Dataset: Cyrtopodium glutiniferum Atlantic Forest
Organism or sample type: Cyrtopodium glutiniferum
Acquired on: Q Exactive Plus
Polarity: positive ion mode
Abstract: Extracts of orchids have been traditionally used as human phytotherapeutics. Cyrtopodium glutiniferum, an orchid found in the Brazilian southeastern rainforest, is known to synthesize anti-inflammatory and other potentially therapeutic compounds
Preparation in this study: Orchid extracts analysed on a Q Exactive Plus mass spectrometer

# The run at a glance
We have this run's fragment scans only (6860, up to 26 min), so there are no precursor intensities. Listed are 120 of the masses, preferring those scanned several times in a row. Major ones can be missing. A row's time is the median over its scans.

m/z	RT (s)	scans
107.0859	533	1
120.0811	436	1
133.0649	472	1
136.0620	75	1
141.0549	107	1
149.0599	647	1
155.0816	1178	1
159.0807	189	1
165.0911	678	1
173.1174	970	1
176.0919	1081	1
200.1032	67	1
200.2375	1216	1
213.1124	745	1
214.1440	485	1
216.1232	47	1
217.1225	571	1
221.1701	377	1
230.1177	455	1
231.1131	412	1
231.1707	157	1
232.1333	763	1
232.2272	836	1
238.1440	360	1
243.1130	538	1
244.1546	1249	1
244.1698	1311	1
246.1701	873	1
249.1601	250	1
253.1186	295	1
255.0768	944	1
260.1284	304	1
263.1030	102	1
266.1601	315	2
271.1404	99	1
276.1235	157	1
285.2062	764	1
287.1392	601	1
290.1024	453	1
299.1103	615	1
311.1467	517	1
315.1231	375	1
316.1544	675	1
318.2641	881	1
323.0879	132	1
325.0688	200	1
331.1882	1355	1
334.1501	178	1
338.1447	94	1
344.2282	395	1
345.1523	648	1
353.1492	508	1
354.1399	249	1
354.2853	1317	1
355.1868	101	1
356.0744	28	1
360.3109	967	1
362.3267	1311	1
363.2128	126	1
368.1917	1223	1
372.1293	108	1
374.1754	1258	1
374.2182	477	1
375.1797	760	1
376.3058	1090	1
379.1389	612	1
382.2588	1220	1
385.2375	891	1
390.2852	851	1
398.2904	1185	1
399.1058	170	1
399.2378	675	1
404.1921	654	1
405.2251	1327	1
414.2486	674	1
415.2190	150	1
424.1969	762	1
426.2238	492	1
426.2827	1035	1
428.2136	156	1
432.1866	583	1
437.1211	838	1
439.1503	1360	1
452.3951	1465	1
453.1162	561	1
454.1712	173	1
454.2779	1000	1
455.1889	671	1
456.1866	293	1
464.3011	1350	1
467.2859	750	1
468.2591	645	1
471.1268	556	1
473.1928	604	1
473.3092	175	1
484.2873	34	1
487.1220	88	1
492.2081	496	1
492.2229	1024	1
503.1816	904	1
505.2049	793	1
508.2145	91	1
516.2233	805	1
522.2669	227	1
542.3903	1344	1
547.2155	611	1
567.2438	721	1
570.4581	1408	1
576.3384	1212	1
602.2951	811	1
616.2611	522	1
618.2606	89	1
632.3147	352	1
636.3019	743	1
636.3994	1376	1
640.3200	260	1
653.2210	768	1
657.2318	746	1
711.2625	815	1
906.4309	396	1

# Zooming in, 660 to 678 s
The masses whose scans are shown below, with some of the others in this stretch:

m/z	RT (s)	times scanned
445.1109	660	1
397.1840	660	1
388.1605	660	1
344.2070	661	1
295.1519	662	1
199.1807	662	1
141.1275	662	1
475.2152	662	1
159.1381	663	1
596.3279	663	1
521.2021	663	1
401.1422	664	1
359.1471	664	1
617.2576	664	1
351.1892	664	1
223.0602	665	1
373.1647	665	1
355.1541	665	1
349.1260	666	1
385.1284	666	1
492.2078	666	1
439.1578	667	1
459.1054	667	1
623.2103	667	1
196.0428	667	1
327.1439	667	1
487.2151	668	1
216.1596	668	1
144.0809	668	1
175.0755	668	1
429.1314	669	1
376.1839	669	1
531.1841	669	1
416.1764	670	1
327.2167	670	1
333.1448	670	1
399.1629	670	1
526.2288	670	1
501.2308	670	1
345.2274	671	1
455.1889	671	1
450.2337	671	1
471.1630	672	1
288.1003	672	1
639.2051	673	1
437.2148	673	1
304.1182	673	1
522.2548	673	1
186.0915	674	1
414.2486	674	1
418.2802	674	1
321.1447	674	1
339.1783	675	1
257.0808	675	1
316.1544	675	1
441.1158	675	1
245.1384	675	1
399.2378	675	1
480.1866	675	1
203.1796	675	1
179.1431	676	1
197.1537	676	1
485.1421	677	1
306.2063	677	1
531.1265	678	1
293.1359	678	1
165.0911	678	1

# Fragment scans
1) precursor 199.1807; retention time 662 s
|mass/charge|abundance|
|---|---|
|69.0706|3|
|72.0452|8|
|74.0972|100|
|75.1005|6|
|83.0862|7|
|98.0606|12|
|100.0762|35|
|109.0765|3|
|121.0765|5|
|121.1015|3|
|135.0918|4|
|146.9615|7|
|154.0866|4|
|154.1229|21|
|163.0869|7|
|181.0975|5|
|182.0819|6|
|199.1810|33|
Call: Ion C11H23N2O+, likely [M+H]+ of C11H22N2O; structure open. Estimated probability 0.88. Class: Organic carbonic acids and derivatives.
Candidates for C11H22N2O [M+H]+, with the chance of each:
3-cyclohexyl-1,1-diethylurea, CCN(CC)C(=O)NC1CCCCC1 (20%)
other (80%)
Peak formulas, by exact mass:
199.1810 = C11H23N2O+ precursor
154.1229 = C9H16NO+ loss of C2H7N
100.0762 = C5H10NO+ loss of C6H13N
98.0606 = C5H8NO+
83.0862 = C6H11+
74.0972 = C4H12N+
72.0452 = C3H6NO+

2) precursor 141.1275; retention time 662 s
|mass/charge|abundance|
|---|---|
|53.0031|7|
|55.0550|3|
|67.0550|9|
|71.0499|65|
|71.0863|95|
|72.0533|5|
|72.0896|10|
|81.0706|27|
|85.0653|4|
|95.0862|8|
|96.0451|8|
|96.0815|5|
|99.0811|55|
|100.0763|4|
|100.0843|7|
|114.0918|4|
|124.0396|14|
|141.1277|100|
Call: Ion formula C9H17O+; adduct and structure open. Estimated probability 1.00.
Peak formulas, by exact mass:
141.1277 = C9H17O+ precursor
99.0811 = C6H11O+ loss of C3H6
95.0862 = C7H11+ loss of C2H6O
85.0653 = C5H9O+ loss of C4H8
81.0706 = C6H9+ loss of C3H8O
71.0863 = C5H11+ loss of C4H6O
71.0499 = C4H7O+ loss of C5H10
67.0550 = C5H7+ loss of C4H10O

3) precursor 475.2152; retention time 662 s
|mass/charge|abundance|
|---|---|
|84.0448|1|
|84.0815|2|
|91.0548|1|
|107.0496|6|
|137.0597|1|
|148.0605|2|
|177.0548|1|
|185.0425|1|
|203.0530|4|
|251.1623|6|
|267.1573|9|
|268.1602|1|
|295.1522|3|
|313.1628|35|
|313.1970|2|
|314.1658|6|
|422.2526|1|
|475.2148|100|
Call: Ion C20H36NaO11+, likely [M+Na]+ of C20H36O11; structure open. Estimated probability 0.95.
Peak formulas, by exact mass:
475.2148 = C20H36NaO11+ precursor
313.1628 = C14H26NaO6+
295.1522 = C14H24NaO5+
267.1573 = C13H24NaO4+
251.1623 = C13H24NaO3+
203.0530 = C6H12NaO6+
107.0496 = C7H7O+

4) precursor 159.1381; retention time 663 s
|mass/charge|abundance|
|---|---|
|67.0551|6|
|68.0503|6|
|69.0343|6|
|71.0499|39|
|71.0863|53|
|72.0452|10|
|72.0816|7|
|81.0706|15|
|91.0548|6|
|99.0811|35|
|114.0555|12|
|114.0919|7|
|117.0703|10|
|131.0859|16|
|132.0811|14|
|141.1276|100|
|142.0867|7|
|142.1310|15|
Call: Ion C9H19O2+, likely [M+H]+ of C9H18O2; structure open. Estimated probability 0.98.
Candidates for C9H18O2 [M+H]+, with the chance of each:
1-hydroxynonan-4-one, CCCCCC(=O)CCCO (19%)
other (81%)
Peak formulas, by exact mass:
141.1276 = C9H17O+ loss of H2O
99.0811 = C6H11O+ loss of C3H8O
81.0706 = C6H9+
71.0863 = C5H11+ loss of C4H8O2
71.0499 = C4H7O+ loss of C5H12O
69.0343 = C4H5O+
67.0551 = C5H7+

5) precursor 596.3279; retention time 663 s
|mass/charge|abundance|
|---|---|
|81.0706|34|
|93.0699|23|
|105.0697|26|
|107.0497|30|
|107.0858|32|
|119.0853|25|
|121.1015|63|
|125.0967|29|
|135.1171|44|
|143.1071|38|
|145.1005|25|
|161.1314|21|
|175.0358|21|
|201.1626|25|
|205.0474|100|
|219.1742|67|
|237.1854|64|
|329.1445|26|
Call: Ion C27H50NO13+, likely [M+NH4]+ of C27H46O13; structure open. Estimated probability 1.00.
Peak formulas, by exact mass:
237.1854 = C15H25O2+
143.1071 = C8H15O2+
135.1171 = C10H15+
125.0967 = C8H13O+
121.1015 = C9H13+
119.0853 = C9H11+
107.0858 = C8H11+
107.0497 = C7H7O+
105.0697 = C8H9+
93.0699 = C7H9+
81.0706 = C6H9+

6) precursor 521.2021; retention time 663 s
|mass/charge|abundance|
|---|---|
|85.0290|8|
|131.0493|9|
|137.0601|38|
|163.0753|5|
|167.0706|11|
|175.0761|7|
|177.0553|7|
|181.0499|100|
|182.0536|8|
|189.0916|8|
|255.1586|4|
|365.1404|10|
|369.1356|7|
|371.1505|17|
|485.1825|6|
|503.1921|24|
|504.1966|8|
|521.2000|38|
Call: Ion C26H33O11+, likely [M+H]+ of C26H32O11; structure open. Estimated probability 0.97.
Peak formulas, by exact mass:
521.2000 = C26H33O11+ precursor
503.1921 = C26H31O10+ loss of H2O
485.1825 = C26H29O9+ loss of 2 H2O
371.1505 = C21H23O6+
369.1356 = C21H21O6+
189.0916 = C12H13O2+
181.0499 = C9H9O4+
177.0553 = C10H9O3+
175.0761 = C11H11O2+
167.0706 = C9H11O3+
163.0753 = C10H11O2+
137.0601 = C8H9O2+
131.0493 = C9H7O+
85.0290 = C4H5O2+

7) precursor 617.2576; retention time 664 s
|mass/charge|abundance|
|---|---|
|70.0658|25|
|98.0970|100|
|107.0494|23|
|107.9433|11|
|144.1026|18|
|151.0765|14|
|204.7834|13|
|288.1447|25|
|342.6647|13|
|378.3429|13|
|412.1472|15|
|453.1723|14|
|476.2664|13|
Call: Elutes with scan 5, and the two masses fit one molecule, C27H46O13, as [M+NH4]+ there and [M+K]+ here. Without that clue: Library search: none. Formula: undetermined. Low-mass fragments fit 144.1026 C7H14NO2+, 107.0494 C7H7O+, 98.0970 C6H12N+, 70.0658 C4H8N+. Commonly read as 70.0658 (proline immonium), though other structures fit.

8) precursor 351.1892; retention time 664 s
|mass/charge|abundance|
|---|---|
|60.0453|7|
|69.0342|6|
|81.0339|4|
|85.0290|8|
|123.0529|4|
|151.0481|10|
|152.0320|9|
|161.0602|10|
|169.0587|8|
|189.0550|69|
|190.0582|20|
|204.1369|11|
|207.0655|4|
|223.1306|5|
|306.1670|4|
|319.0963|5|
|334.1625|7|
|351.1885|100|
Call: Ion C16H28N2NaO5+, likely [M+Na]+ of C16H28N2O5; structure open. Estimated probability 0.96. Class: Carboxylic acids and derivatives.
Peak formulas, by exact mass:
351.1885 = C16H28N2NaO5+ precursor
204.1369 = C11H19NNaO+
189.0550 = C11H9O3+
169.0587 = C5H10N2NaO3+
161.0602 = C10H9O2+
152.0320 = C5H7NNaO3+
151.0481 = C5H8N2NaO2+
123.0529 = C4H8N2NaO+
85.0290 = C4H5O2+
81.0339 = C5H5O+
69.0342 = C4H5O+
60.0453 = C2H6NO+

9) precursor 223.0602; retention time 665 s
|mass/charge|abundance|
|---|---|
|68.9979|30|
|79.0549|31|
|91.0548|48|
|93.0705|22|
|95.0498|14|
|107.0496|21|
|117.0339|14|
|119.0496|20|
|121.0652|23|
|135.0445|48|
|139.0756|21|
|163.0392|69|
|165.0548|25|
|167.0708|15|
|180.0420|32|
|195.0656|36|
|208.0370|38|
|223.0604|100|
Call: Ion formula C11H11O5+; adduct and structure open. Estimated probability 1.00.
Peak formulas, by exact mass:
223.0604 = C11H11O5+ precursor
208.0370 = C10H8O5+•
195.0656 = C10H11O4+ loss of CO
180.0420 = C9H8O4+•
167.0708 = C9H11O3+ loss of C2O2
165.0548 = C9H9O3+ loss of C2H2O2
163.0392 = C9H7O3+ loss of C2H4O2
139.0756 = C8H11O2+ loss of C3O3
135.0445 = C8H7O2+ loss of C3H4O3
121.0652 = C8H9O+
119.0496 = C8H7O+
117.0339 = C8H5O+
107.0496 = C7H7O+
95.0498 = C6H7O+
93.0705 = C7H9+
91.0548 = C7H7+
79.0549 = C6H7+
68.9979 = C3HO2+

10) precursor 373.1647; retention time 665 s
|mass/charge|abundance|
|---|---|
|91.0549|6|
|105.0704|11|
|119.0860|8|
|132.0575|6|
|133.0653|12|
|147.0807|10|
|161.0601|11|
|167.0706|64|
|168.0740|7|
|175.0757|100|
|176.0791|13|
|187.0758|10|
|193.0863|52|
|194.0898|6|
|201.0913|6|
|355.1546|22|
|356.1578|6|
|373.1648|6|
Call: Ion formula C21H25O6+; adduct and structure open. Estimated probability 1.00.
Candidates for C21H26O7 [M+H-H2O]+, with the chance of each:
COc1cc(CC(CO)c2cc(C=CCO)cc(OC)c2O)cc(OC)c1O (in silico) (10%)
other (90%)
Peak formulas, by exact mass:
373.1648 = C21H25O6+ precursor
355.1546 = C21H23O5+ loss of H2O
201.0913 = C13H13O2+
193.0863 = C11H13O3+
187.0758 = C12H11O2+
175.0757 = C11H11O2+
167.0706 = C9H11O3+
161.0601 = C10H9O2+
147.0807 = C10H11O+
133.0653 = C9H9O+
119.0860 = C9H11+
105.0704 = C8H9+
91.0549 = C7H7+

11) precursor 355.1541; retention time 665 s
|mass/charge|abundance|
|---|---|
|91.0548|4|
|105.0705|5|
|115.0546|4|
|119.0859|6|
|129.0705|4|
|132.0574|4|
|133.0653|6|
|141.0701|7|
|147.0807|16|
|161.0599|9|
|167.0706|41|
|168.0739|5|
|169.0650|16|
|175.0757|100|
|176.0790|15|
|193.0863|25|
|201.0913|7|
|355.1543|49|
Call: Ion formula C21H23O5+; adduct and structure open. Estimated probability 0.99.
Peak formulas, by exact mass:
355.1543 = C21H23O5+ precursor
201.0913 = C13H13O2+
193.0863 = C11H13O3+
175.0757 = C11H11O2+
169.0650 = C12H9O+
167.0706 = C9H11O3+
161.0599 = C10H9O2+
147.0807 = C10H11O+
141.0701 = C11H9+
133.0653 = C9H9O+
129.0705 = C10H9+
119.0859 = C9H11+
105.0705 = C8H9+
91.0548 = C7H7+

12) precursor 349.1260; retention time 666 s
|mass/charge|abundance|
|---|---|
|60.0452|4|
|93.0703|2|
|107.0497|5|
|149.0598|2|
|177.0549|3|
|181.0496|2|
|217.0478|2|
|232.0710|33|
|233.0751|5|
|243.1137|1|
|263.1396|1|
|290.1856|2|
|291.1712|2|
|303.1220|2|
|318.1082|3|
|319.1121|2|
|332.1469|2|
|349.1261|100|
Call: Ion C16H22NaO7+, likely [M+Na]+ of C16H22O7; structure open. Estimated probability 0.99.
Candidates for C16H22O7 [M+Na]+, with the chance of each:
COc1cc(C=CCO)cc(OC)c1OC(CO)COC(C)=O (in silico) (7%)
COC(=O)C(C)(O)COc1c(OC)cc(C=CCO)cc1OC (in silico) (3%)
other (90%)
Peak formulas, by exact mass:
349.1261 = C16H22NaO7+ precursor
303.1220 = C15H20NaO5+ loss of CH2O2
232.0710 = C11H13NaO4+•
217.0478 = C10H10NaO4+
181.0496 = C9H9O4+
177.0549 = C10H9O3+
149.0598 = C9H9O2+
107.0497 = C7H7O+
93.0703 = C7H9+

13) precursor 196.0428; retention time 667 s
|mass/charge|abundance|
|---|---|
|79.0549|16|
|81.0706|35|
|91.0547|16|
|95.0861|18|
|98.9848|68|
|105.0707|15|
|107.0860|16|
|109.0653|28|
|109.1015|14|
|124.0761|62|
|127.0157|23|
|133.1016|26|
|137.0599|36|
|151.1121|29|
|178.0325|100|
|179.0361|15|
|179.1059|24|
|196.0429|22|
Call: Tentative composition C9H10NO2S+. Estimated probability 0.63.
Peak formulas, by exact mass:
196.0429 = C9H10NO2S+ precursor
178.0325 = C9H8NOS+ loss of H2O
137.0599 = C8H9O2+ loss of CHNS
124.0761 = C7H10NO+ loss of C2OS
109.0653 = C7H9O+ loss of C2HNOS
105.0707 = C8H9+ loss of CHNO2S
91.0547 = C7H7+
81.0706 = C6H9+
79.0549 = C6H7+

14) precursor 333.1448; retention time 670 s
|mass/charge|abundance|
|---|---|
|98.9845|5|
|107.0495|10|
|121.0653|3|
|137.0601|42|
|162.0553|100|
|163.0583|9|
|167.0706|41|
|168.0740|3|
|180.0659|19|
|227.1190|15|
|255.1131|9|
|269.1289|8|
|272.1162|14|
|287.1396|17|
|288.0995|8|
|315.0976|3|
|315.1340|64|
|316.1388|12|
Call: Ion formula C17H21N2O5+; adduct and structure open. Estimated probability 0.91.
Peak formulas, by exact mass:
287.1396 = C16H19N2O3+ loss of CH2O2
272.1162 = C15H16N2O3+•
269.1289 = C16H17N2O2+ loss of CH2O2 + H2O
255.1131 = C15H15N2O2+ loss of C2H6O3
227.1190 = C14H15N2O+
180.0659 = C9H10NO3+
167.0706 = C9H11O3+
162.0553 = C9H8NO2+
137.0601 = C8H9O2+
107.0495 = C7H7O+

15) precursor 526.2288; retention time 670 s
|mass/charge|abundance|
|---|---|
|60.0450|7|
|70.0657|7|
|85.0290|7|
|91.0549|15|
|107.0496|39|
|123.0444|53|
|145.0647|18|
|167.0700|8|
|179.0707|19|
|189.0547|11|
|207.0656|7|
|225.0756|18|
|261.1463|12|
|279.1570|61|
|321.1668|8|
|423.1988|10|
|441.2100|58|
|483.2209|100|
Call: Tentative composition C25H36NO11+. This ion alone may not settle the call.

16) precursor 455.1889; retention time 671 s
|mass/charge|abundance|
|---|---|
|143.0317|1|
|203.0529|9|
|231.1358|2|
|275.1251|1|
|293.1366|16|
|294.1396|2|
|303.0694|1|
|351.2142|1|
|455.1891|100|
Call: Ion C20H32NaO10+, likely [M+Na]+ of C20H32O10; structure open. Estimated probability 0.98.
Peak formulas, by exact mass:
455.1891 = C20H32NaO10+ precursor
303.0694 = C10H16NaO9+
293.1366 = C14H22NaO5+
231.1358 = C13H20NaO2+
203.0529 = C6H12NaO6+
143.0317 = C4H8NaO4+

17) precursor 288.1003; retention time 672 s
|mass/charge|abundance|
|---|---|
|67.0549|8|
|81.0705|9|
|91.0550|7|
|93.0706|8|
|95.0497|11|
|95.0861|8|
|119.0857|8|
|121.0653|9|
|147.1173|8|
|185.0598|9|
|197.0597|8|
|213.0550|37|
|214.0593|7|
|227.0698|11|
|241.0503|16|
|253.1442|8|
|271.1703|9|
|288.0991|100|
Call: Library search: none. Formula: undetermined. Low-mass fragments fit 147.1173 C11H15+, 121.0653 C8H9O+, 119.0857 C9H11+, 95.0861 C7H11+, 95.0497 C6H7O+, 93.0706 C7H9+, 91.0550 C7H7+, 81.0705 C6H9+, 67.0549 C5H7+. Commonly read as 91.0550 (benzyl or tropylium), though other structures fit.

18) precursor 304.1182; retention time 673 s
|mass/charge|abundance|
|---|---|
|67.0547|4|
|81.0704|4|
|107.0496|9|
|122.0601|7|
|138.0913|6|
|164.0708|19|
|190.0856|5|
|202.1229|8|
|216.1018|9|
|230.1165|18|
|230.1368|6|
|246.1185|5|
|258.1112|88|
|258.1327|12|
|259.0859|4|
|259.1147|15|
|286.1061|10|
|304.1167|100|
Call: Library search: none. Formula: undetermined. Low-mass fragments fit 122.0601 C7H8NO+, 107.0496 C7H7O+.

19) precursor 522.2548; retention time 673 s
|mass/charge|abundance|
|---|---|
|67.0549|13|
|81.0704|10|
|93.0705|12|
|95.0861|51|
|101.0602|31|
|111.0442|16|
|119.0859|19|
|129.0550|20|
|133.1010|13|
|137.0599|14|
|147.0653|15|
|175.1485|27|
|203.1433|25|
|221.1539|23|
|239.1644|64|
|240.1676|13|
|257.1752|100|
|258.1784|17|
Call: Ion C23H40NO12+, likely [M+NH4]+ of C23H36O12; structure open. Estimated probability 0.76.
Peak formulas, by exact mass:
257.1752 = C14H25O4+
239.1644 = C14H23O3+
221.1539 = C14H21O2+
203.1433 = C14H19O+
175.1485 = C13H19+
147.0653 = C6H11O4+
137.0599 = C8H9O2+
133.1010 = C10H13+
129.0550 = C6H9O3+
119.0859 = C9H11+
111.0442 = C6H7O2+
101.0602 = C5H9O2+
95.0861 = C7H11+
93.0705 = C7H9+
81.0704 = C6H9+
67.0549 = C5H7+

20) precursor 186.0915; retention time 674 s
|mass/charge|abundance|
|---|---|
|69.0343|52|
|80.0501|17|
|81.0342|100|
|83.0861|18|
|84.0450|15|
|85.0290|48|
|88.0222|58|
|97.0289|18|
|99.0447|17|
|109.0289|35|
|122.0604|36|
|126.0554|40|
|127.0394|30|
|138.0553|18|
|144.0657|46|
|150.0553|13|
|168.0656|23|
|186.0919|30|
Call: Tentative composition C12H12NO+. Some main peaks are unassigned, so the spectrum may be mixed.

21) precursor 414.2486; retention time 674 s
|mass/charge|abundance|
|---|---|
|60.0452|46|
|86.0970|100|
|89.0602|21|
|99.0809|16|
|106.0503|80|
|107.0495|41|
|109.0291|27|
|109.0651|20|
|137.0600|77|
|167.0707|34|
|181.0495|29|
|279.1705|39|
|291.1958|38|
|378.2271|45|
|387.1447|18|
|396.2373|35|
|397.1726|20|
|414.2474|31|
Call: Tentative composition C21H36NO7+. Estimated probability 0.83.
Peak formulas, by exact mass:
414.2474 = C21H36NO7+ precursor
291.1958 = C18H27O3+
181.0495 = C9H9O4+
167.0707 = C9H11O3+
137.0600 = C8H9O2+
109.0651 = C7H9O+
109.0291 = C6H5O2+
107.0495 = C7H7O+
106.0503 = C3H8NO3+
99.0809 = C6H11O+
89.0602 = C4H9O2+
86.0970 = C5H12N+
60.0452 = C2H6NO+

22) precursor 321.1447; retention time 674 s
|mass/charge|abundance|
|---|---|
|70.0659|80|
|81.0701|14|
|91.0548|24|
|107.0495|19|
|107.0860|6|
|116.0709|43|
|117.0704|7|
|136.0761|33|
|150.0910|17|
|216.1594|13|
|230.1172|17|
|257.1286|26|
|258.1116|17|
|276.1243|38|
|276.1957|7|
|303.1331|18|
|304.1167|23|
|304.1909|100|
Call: Tentative composition C16H21N2O5+. Estimated probability 0.82. Class: Carboxylic acids and derivatives.
Peak formulas, by exact mass:
276.1243 = C15H18NO4+ loss of CH3NO
257.1286 = C15H17N2O2+ loss of CH2O2 + H2O
150.0910 = C9H12NO+
136.0761 = C8H10NO+
117.0704 = C9H9+
116.0709 = C5H10NO2+
107.0860 = C8H11+
107.0495 = C7H7O+
91.0548 = C7H7+
81.0701 = C6H9+
70.0659 = C4H8N+

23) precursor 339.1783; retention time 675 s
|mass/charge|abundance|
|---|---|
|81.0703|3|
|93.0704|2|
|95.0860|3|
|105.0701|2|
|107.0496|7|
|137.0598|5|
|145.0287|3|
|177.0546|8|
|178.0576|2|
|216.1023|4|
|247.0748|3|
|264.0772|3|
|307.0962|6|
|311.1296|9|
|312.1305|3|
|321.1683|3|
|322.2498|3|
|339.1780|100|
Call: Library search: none. Formula: undetermined. Neutral losses: H2O to 321.1683. Low-mass fragments fit 107.0496 C7H7O+, 105.0701 C8H9+, 95.0860 C7H11+, 93.0704 C7H9+, 81.0703 C6H9+.

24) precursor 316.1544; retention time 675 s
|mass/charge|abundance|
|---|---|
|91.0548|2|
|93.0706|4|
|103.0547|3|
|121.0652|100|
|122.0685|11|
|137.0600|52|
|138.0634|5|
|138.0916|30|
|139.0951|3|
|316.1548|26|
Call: Ion formula C18H22NO4+; adduct and structure open. Estimated probability 1.00. Class: Phenols.
Peak formulas, by exact mass:
316.1548 = C18H22NO4+ precursor
138.0916 = C8H12NO+
137.0600 = C8H9O2+
121.0652 = C8H9O+

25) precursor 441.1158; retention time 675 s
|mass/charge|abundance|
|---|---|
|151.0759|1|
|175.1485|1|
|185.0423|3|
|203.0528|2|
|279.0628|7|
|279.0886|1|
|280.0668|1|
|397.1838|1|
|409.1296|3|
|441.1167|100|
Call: Ion C21H22NaO9+, likely [M+Na]+ of C21H22O9; structure open.

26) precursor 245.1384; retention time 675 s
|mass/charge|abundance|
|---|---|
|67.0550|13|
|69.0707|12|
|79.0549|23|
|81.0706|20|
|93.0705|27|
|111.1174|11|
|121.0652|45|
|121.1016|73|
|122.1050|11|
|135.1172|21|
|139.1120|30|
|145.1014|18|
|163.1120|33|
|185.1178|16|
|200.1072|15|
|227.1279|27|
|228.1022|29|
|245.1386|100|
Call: Ion C12H21O5+, likely [M+H]+ of C12H20O5; structure open. Estimated probability 0.92.
Candidates for C12H20O5 [M+H]+, with the chance of each:
Pandangolide 1a, CC1CCCCCC(O)C(=O)C(O)CC(=O)O1 (9%)
6-[5-(carboxymethyl)oxolan-2-yl]hexanoic acid, O=C(O)CCCCCC1CCC(CC(=O)O)O1 (5%)
O=C(O)CCCCCCCC1OC(=O)CC1O (3%)
other (83%)
Peak formulas, by exact mass:
245.1386 = C12H21O5+ precursor
227.1279 = C12H19O4+ loss of H2O
185.1178 = C10H17O3+ loss of C2H4O2
163.1120 = C11H15O+
145.1014 = C11H13+
139.1120 = C9H15O+
135.1172 = C10H15+
121.1016 = C9H13+
121.0652 = C8H9O+
111.1174 = C8H15+
93.0705 = C7H9+
81.0706 = C6H9+
79.0549 = C6H7+
69.0707 = C5H9+
67.0550 = C5H7+

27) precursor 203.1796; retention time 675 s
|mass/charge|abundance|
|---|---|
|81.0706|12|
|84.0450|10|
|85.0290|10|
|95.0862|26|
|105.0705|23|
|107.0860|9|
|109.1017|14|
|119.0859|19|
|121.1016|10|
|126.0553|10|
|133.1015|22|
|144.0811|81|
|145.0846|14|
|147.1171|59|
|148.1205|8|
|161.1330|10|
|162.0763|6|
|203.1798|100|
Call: Ion formula C15H23+; adduct and structure open. Estimated probability 1.00.
Peak formulas, by exact mass:
203.1798 = C15H23+ precursor
161.1330 = C12H17+ loss of C3H6
147.1171 = C11H15+ loss of C4H8
133.1015 = C10H13+ loss of C5H10
121.1016 = C9H13+ loss of C6H10
119.0859 = C9H11+ loss of C6H12
109.1017 = C8H13+ loss of C7H10
107.0860 = C8H11+ loss of C7H12
105.0705 = C8H9+ loss of C7H14
95.0862 = C7H11+
81.0706 = C6H9+

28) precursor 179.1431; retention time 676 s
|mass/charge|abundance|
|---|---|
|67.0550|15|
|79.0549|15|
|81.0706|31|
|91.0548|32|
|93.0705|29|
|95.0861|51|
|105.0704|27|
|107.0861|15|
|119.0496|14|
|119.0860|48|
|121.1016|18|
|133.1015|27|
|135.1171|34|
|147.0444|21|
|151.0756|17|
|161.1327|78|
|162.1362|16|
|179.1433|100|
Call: Ion formula C12H19O+; adduct and structure open. Estimated probability 1.00.
Peak formulas, by exact mass:
179.1433 = C12H19O+ precursor
161.1327 = C12H17+ loss of H2O
135.1171 = C10H15+ loss of C2H4O
133.1015 = C10H13+ loss of C2H6O
121.1016 = C9H13+ loss of C3H6O
119.0860 = C9H11+ loss of C3H8O
107.0861 = C8H11+ loss of C4H8O
105.0704 = C8H9+ loss of C4H10O
95.0861 = C7H11+ loss of C5H8O
93.0705 = C7H9+ loss of C5H10O
91.0548 = C7H7+ loss of C5H12O
81.0706 = C6H9+ loss of C6H10O
79.0549 = C6H7+
67.0550 = C5H7+

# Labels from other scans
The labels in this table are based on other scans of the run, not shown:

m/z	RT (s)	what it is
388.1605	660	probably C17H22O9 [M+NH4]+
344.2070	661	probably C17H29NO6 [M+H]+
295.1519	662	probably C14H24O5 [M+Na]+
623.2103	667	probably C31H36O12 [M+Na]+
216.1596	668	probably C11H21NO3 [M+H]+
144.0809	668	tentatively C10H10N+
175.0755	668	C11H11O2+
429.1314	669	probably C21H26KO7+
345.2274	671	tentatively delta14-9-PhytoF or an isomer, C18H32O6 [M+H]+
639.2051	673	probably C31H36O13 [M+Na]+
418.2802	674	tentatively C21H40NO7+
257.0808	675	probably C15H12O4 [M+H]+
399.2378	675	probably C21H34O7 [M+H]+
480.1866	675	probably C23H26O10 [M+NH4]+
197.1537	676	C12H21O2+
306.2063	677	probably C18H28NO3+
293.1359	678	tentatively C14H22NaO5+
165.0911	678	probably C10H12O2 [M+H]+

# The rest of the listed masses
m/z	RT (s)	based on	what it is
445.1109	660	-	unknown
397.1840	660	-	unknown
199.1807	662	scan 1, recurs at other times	probably C11H22N2O [M+H]+ (perhaps background, or a peak's tail)
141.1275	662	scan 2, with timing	probably [M+H-H2O]+ of the molecule that gives 159.1381 (C9H18O2)
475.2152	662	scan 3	probably C20H36O11 [M+Na]+
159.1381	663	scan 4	probably C9H18O2 [M+H]+
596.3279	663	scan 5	probably C27H46O13 [M+NH4]+
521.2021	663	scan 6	probably C26H32O11 [M+H]+
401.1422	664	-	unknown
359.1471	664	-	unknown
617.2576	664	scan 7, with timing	probably [M+K]+ of the molecule that gives 596.3279 (C27H46O13)
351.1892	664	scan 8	probably C16H28N2O5 [M+Na]+
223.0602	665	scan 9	C11H11O5+
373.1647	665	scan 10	C21H25O6+
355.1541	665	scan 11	C21H23O5+
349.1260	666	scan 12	probably C16H22O7 [M+Na]+
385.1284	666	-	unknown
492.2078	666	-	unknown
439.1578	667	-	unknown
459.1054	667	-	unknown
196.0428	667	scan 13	tentatively C9H10NO2S+
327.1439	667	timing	probably [M+H]+ of the molecule that gives 349.1260 (C16H22O7)
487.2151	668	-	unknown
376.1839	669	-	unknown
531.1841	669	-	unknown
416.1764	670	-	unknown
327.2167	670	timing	probably [M+H-H2O]+ of the molecule that gives 345.2274 (tentatively delta14-9-PhytoF or an isomer)
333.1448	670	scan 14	C17H21N2O5+
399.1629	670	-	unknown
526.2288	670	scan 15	tentatively C25H36NO11+
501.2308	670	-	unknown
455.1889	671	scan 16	probably C20H32O10 [M+Na]+
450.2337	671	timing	probably [M+NH4]+ of the molecule that gives 455.1889 (C20H32O10)
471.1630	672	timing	probably [M+K]+ of the molecule that gives 455.1889 (C20H32O10)
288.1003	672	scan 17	unknown
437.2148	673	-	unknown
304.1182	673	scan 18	unknown
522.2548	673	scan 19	probably C23H36O12 [M+NH4]+
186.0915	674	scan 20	tentatively C12H12NO+ (the spectrum may be mixed)
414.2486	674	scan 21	tentatively C21H36NO7+
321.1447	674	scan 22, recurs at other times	tentatively C16H21N2O5+ (perhaps background, or a peak's tail)
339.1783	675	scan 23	unknown
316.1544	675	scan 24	C18H22NO4+
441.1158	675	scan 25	probably C21H22O9 [M+Na]+
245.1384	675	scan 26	probably C12H20O5 [M+H]+
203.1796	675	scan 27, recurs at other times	C15H23+ (perhaps background, or a peak's tail)
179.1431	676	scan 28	C12H19O+
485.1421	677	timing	probably [M+Na]+ of the molecule that gives 480.1866 (C23H26O10)
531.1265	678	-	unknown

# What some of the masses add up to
- At 663 s, 2 masses probably come from one molecule, C9H18O2: 159.1381 [M+H]+ and 141.1275 [M+H-H2O]+.
- At 663 s, 2 masses probably come from one molecule, C27H46O13: 596.3279 [M+NH4]+ and 617.2576 [M+K]+.
- At 666 s, 2 masses probably come from one molecule, C16H22O7: 349.1260 [M+Na]+ and 327.1439 [M+H]+.
- At 671 s, 2 masses probably come from one molecule, tentatively delta14-9-PhytoF or an isomer (C18H32O6): 345.2274 [M+H]+ and 327.2167 [M+H-H2O]+.
- At 671 s, 3 masses probably come from one molecule, C20H32O10: 455.1889 [M+Na]+, 450.2337 [M+NH4]+ and 471.1630 [M+K]+.
- At 675 s, 2 masses probably come from one molecule, C23H26O10: 480.1866 [M+NH4]+ and 485.1421 [M+Na]+.